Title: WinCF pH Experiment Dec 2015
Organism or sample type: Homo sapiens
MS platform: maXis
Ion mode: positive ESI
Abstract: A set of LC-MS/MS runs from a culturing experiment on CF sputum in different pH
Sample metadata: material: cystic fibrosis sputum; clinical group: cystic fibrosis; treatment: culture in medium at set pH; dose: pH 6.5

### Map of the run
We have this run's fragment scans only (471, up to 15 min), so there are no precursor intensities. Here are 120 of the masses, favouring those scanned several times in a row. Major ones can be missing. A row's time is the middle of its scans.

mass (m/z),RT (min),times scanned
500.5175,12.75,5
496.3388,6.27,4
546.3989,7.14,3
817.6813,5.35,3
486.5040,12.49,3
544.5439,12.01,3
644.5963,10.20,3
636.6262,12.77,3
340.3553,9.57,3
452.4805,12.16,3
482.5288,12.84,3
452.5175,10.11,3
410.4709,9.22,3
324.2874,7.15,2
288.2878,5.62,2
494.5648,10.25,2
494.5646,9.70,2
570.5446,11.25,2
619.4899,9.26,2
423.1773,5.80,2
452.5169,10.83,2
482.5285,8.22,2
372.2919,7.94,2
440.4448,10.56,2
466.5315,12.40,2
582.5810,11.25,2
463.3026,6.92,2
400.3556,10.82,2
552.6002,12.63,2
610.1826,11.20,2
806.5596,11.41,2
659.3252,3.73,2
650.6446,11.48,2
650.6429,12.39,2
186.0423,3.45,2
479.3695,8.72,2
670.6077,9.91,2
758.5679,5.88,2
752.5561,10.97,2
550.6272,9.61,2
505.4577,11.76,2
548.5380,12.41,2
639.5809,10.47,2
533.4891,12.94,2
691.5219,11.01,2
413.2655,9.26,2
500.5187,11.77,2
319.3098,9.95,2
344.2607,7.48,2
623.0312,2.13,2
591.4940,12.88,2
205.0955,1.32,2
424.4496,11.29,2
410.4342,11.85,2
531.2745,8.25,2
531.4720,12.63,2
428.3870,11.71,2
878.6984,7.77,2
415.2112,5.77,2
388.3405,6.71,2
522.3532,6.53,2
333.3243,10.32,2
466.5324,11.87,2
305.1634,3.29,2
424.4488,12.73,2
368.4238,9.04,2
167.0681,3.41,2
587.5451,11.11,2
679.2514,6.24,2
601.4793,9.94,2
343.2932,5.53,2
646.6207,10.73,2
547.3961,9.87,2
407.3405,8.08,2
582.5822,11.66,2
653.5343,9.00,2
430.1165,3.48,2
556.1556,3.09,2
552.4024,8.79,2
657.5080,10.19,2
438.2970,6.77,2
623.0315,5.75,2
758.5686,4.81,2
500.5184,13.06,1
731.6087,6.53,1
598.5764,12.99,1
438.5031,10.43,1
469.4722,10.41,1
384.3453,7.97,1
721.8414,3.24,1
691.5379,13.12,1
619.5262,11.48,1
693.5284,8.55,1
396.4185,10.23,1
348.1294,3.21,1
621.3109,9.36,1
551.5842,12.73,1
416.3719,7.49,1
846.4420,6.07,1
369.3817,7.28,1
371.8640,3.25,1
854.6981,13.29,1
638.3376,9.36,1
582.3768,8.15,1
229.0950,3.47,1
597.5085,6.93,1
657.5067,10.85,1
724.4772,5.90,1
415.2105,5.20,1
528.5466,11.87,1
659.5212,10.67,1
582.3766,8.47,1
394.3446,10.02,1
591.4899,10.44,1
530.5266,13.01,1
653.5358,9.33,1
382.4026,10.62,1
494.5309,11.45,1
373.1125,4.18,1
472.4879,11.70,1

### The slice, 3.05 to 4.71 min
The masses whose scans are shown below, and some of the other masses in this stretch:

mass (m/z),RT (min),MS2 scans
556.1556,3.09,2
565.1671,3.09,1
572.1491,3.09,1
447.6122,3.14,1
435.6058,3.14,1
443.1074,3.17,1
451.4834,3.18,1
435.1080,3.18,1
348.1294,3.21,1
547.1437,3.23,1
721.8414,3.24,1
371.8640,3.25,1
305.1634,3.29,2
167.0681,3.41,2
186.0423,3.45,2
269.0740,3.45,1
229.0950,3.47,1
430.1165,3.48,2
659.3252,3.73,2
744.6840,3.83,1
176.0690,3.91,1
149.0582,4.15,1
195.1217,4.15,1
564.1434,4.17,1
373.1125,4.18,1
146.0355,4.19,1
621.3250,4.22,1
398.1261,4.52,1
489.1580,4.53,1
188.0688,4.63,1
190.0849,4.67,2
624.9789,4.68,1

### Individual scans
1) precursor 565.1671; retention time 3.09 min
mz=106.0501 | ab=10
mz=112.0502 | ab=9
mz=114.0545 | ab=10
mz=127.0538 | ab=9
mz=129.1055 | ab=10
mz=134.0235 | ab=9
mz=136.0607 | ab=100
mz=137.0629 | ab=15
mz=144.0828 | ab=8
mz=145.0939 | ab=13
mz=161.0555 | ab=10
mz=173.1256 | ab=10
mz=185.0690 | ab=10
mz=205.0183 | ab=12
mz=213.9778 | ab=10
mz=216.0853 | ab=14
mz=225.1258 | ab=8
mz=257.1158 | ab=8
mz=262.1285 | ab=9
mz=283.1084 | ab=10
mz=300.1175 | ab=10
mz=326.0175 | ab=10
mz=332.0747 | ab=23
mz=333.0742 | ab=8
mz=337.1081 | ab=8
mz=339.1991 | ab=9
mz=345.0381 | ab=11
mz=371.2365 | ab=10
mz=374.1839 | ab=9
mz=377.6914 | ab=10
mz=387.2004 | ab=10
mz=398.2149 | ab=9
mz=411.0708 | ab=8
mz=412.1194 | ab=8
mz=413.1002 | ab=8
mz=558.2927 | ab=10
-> Fragments with one fitting formula: 127.0538 C10H7+, 114.0545 C5H8NO2+, 106.0501 C3H8NO3+. Formula: undetermined. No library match.

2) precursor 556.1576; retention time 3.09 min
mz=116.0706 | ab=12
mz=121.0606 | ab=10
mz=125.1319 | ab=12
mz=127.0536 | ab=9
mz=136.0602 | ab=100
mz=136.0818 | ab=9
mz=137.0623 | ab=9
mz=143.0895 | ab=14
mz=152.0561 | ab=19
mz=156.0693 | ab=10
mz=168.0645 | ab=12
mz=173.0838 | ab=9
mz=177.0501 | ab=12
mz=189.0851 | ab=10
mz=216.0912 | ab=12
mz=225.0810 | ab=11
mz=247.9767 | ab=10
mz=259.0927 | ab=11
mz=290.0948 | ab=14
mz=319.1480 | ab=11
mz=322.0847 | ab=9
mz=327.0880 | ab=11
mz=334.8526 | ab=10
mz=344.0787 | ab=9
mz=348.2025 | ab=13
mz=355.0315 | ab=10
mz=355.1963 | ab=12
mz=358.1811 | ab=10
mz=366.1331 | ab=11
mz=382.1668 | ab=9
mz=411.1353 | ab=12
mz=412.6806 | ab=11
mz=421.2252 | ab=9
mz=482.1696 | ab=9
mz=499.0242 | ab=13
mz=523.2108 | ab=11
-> Fragments with one fitting formula: 127.0536 C10H7+, 125.1319 C9H17+, 116.0706 C5H10NO2+. Formula: undetermined. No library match.

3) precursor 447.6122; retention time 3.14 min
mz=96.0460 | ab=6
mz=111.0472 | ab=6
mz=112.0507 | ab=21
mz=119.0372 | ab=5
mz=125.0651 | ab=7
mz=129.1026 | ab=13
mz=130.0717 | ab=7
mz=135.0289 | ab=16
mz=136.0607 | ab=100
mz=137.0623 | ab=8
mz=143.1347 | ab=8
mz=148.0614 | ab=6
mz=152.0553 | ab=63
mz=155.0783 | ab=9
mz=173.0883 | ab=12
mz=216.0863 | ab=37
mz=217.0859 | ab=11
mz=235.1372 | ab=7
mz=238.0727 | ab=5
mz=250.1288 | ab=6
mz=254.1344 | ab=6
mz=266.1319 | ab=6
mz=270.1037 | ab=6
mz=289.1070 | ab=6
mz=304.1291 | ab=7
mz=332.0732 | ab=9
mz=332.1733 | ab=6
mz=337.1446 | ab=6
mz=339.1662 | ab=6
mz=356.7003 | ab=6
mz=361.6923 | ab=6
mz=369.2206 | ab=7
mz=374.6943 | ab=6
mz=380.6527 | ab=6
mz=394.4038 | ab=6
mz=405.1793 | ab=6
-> Fragments with one fitting formula: 129.1026 C6H13N2O+. Formula: undetermined. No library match.

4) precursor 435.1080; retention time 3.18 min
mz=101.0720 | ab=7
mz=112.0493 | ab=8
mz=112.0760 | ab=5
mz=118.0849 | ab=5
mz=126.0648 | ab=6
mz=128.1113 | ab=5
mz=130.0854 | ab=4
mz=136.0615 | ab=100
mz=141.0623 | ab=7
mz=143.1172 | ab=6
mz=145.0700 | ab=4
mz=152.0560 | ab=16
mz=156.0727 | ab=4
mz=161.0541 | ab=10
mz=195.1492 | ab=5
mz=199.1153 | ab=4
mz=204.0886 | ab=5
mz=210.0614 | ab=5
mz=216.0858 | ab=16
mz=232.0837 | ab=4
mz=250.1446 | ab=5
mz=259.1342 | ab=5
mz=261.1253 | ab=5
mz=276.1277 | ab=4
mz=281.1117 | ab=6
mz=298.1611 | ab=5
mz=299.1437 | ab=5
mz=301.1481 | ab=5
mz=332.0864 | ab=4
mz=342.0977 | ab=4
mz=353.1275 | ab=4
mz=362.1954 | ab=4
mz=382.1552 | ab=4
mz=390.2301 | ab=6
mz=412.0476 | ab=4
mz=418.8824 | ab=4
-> Fragments with one fitting formula: 118.0849 C5H12NO2+, 112.0760 C6H10NO+, 112.0493 C4H6N3O+. Formula: undetermined. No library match.

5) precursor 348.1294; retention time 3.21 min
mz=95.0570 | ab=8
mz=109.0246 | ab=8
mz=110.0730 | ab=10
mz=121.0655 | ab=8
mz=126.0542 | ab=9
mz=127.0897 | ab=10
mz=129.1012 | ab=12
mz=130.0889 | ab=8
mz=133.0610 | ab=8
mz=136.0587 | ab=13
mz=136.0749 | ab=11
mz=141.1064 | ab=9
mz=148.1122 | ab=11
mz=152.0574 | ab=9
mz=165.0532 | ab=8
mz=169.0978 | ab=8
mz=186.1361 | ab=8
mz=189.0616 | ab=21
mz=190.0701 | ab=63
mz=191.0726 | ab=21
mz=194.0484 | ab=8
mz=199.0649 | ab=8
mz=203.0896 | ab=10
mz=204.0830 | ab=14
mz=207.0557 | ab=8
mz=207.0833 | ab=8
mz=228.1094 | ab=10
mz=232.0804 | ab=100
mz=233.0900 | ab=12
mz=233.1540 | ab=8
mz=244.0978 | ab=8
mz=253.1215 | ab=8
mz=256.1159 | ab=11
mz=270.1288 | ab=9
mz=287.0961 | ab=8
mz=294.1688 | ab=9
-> [M+H]+ of C15H17N5O5; best candidate, uncertain: CC(=O)Cc1cnc2[nH]c3c(ncn3C3CC(O)C(CO)O3)c(=O)n12.
Chance of each structure for C15H17N5O5 [M+H]+: CC(=O)Cc1cnc2[nH]c3c(ncn3C3CC(O)C(CO)O3)c(=O)n12 0.69 | none of these 0.31
Peaks: 126.0542: C6H8NO2+ | 129.1012: C6H13N2O+ | 133.0610: C4H9N2O3+ | 136.0749: C8H10NO+ | 148.1122: C10H14N+ | 165.0532: C9H9O3+ (loss of C6H9N5O2) | 189.0616: C5H9N4O4+ (loss of C10H9NO) | 190.0701: C7H12NO5+ (loss of C8H6N4) | 203.0896: C9H15O5+ (loss of C6H3N5) | 207.0557: C13H7N2O+ | 232.0804: C10H10N5O2+ (loss of C5H8O3)

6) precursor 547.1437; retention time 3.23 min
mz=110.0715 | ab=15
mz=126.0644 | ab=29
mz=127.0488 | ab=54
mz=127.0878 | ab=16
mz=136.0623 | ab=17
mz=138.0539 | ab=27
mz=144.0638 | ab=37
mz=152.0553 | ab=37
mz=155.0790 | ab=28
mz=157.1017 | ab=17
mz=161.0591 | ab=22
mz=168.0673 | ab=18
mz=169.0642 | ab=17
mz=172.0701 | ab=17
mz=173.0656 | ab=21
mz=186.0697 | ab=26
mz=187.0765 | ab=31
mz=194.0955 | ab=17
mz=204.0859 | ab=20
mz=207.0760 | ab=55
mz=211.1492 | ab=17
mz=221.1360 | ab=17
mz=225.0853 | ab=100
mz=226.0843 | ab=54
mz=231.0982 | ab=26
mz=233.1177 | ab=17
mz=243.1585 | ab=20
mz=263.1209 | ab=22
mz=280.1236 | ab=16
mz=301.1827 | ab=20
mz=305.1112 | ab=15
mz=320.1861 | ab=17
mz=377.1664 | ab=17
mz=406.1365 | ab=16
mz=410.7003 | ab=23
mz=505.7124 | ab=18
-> Fragments with one fitting formula: 172.0701 C6H10N3O3+, 157.1017 C12H13+. Formula: undetermined. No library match.

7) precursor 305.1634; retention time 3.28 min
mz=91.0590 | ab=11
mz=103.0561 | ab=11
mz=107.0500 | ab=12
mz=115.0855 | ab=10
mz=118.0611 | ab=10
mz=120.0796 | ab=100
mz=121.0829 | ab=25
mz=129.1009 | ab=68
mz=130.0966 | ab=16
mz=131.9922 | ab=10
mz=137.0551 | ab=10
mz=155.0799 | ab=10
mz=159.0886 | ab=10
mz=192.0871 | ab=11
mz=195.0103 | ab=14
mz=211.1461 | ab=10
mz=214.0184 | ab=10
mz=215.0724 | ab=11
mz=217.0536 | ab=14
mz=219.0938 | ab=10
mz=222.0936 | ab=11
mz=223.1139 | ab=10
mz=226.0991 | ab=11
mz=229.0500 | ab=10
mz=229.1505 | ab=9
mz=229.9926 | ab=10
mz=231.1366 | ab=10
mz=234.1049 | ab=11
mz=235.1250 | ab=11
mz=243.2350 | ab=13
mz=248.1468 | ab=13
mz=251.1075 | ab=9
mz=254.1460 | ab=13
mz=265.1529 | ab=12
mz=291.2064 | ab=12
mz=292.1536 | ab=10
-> Ion formula probably C20H21N2O+.

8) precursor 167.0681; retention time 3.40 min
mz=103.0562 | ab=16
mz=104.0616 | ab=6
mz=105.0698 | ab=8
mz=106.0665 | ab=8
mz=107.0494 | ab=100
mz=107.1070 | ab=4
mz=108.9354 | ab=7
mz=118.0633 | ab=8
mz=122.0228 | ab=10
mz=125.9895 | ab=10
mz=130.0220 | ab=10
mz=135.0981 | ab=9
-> Ion formula probably C9H11O3+. This scan alone may not settle the call.
Chance of each structure for C9H10O3 [M+H]+: 3-(4-hydroxyphenyl)propionic acid, O=C(O)CCc1ccc(O)cc1 0.24 | none of these 0.76
Peaks: 105.0698: C8H9+ (loss of CH2O3) | 107.0494: C7H7O+ (loss of C2H4O2)

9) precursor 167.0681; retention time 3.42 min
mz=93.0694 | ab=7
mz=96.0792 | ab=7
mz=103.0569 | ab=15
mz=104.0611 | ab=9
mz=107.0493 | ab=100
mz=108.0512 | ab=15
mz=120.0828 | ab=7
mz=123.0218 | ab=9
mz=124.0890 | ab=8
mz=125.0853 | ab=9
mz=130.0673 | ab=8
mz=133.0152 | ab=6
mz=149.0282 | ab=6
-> C9H11O3+; most likely C9H10O3 as [M+H]+. No structure assigned. This scan alone may not settle the call.
Chance of each structure for C9H10O3 [M+H]+: 3-(4-hydroxyphenyl)propionic acid, O=C(O)CCc1ccc(O)cc1 0.31 | none of these 0.69
Peaks: 93.0694: C7H9+ (loss of C2H2O3) | 107.0493: C7H7O+ (loss of C2H4O2)

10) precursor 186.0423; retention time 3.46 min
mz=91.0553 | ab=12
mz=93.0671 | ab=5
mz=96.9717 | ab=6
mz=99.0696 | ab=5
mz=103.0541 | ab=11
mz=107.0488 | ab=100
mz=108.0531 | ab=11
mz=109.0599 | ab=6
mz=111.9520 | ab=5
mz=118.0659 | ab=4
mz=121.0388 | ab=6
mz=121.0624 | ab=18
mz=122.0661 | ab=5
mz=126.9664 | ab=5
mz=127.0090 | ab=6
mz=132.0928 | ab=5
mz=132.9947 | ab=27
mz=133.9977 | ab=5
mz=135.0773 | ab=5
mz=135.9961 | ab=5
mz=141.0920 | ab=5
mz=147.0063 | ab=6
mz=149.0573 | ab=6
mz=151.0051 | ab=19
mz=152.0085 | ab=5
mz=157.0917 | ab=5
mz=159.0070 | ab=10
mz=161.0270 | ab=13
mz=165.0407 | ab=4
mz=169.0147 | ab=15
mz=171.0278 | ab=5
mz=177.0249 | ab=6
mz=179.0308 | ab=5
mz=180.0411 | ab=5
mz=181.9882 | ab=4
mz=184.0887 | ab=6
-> Precursor loses H2O + NH3 to 151.0051. Ranked ion formulas (unconfirmed): C7H9ClN3O+ 0.12. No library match.

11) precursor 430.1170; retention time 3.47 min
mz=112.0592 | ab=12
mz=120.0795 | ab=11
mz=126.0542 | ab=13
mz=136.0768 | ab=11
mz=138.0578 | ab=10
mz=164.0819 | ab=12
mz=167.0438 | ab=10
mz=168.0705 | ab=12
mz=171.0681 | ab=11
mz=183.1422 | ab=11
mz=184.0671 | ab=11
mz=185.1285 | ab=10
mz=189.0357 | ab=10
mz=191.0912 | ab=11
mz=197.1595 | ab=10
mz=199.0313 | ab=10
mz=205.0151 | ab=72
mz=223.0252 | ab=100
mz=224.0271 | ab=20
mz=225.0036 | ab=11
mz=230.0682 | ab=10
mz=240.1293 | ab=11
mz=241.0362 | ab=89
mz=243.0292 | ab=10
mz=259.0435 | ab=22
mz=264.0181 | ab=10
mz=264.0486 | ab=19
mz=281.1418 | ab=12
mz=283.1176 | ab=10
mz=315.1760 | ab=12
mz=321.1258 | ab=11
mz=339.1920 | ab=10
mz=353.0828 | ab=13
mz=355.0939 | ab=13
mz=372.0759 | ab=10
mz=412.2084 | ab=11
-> Ranked ion formulas (unconfirmed): C17H25N3O6PS+ 0.10. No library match.

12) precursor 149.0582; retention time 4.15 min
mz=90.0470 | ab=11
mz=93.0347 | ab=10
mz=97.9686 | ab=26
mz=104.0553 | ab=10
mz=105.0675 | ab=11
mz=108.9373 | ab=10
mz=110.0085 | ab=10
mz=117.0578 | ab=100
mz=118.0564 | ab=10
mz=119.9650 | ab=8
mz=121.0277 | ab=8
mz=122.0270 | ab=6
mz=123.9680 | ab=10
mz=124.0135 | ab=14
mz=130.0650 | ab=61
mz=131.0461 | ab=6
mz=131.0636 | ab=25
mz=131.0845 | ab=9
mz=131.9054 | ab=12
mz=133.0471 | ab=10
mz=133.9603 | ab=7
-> Formula: undetermined. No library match.

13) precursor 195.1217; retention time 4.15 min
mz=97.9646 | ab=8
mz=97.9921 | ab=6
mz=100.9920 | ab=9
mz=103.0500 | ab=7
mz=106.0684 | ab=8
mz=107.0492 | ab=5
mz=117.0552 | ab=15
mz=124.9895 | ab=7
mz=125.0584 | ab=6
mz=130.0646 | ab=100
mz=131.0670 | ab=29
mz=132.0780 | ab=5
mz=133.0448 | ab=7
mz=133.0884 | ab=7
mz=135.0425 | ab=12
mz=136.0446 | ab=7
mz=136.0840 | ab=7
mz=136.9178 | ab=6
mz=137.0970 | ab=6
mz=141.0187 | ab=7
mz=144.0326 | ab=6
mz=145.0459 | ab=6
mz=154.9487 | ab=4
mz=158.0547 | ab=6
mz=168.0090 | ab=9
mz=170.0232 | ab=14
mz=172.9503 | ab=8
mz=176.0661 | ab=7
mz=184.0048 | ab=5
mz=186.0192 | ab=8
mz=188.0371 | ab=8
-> Formula: undetermined. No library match.

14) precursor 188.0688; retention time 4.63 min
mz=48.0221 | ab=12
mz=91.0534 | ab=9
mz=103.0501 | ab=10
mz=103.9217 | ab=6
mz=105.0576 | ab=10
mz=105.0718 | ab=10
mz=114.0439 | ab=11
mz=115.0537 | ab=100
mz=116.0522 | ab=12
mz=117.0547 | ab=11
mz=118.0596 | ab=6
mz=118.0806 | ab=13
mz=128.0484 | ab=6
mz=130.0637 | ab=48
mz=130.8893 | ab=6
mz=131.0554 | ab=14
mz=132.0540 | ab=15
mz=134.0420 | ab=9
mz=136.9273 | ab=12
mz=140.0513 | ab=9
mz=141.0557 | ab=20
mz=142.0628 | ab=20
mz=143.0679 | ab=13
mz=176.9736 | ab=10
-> Ion formula probably C11H10NO2+.
Peaks: 91.0534: C7H7+ (loss of C4H3NO2) | 115.0537: C9H7+ (loss of C2H3NO2) | 128.0484: C9H6N+ (loss of C2H4O2) | 130.0637: C9H8N+ (loss of C2H2O2) | 141.0557: C10H7N+•

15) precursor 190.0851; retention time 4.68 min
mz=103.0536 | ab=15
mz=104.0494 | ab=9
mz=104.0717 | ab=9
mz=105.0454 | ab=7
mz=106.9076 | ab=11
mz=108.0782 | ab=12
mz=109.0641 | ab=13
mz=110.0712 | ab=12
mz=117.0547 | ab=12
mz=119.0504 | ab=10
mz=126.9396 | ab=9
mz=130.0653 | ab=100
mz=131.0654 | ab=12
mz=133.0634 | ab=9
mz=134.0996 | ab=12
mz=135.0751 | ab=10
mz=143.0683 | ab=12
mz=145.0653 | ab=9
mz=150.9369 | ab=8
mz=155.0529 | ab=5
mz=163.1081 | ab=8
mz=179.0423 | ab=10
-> C11H12NO2+; most likely C11H11NO2 as [M+H]+. No structure assigned.
Peaks: 103.0536: C8H7+ (loss of C3H5NO2) | 104.0494: C7H6N+ (loss of C4H6O2) | 109.0641: C7H9O+ (loss of C4H3NO) | 130.0653: C9H8N+ (loss of C2H4O2) | 133.0634: C9H9O+ (loss of C2H3NO) | 145.0653: C10H9O+ (loss of CH3NO)

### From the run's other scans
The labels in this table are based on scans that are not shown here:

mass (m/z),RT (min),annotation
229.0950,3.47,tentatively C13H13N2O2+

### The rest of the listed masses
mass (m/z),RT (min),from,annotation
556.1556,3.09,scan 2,unknown
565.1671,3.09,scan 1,unknown
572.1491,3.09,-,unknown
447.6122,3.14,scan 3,unknown
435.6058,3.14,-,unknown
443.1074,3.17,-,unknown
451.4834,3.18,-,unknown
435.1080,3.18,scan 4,unknown
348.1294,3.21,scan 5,"tentatively CC(=O)Cc1cnc2[nH]c3c(ncn3C3CC(O)C(CO)O3)c(=O)n12, C15H17N5O5 [M+H]+"
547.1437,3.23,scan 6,unknown
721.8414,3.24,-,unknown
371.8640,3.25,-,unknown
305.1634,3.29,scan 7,tentatively C20H21N2O+
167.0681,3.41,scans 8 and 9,probably C9H10O3 [M+H]+
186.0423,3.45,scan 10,unknown
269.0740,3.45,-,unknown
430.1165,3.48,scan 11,unknown
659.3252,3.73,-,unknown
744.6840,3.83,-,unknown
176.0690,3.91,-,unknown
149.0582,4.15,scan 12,unknown
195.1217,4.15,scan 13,unknown
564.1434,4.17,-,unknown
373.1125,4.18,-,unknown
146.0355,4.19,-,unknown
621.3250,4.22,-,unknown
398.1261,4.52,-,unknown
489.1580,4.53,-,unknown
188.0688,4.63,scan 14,tentatively C11H10NO2+
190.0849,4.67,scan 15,probably C11H11NO2 [M+H]+
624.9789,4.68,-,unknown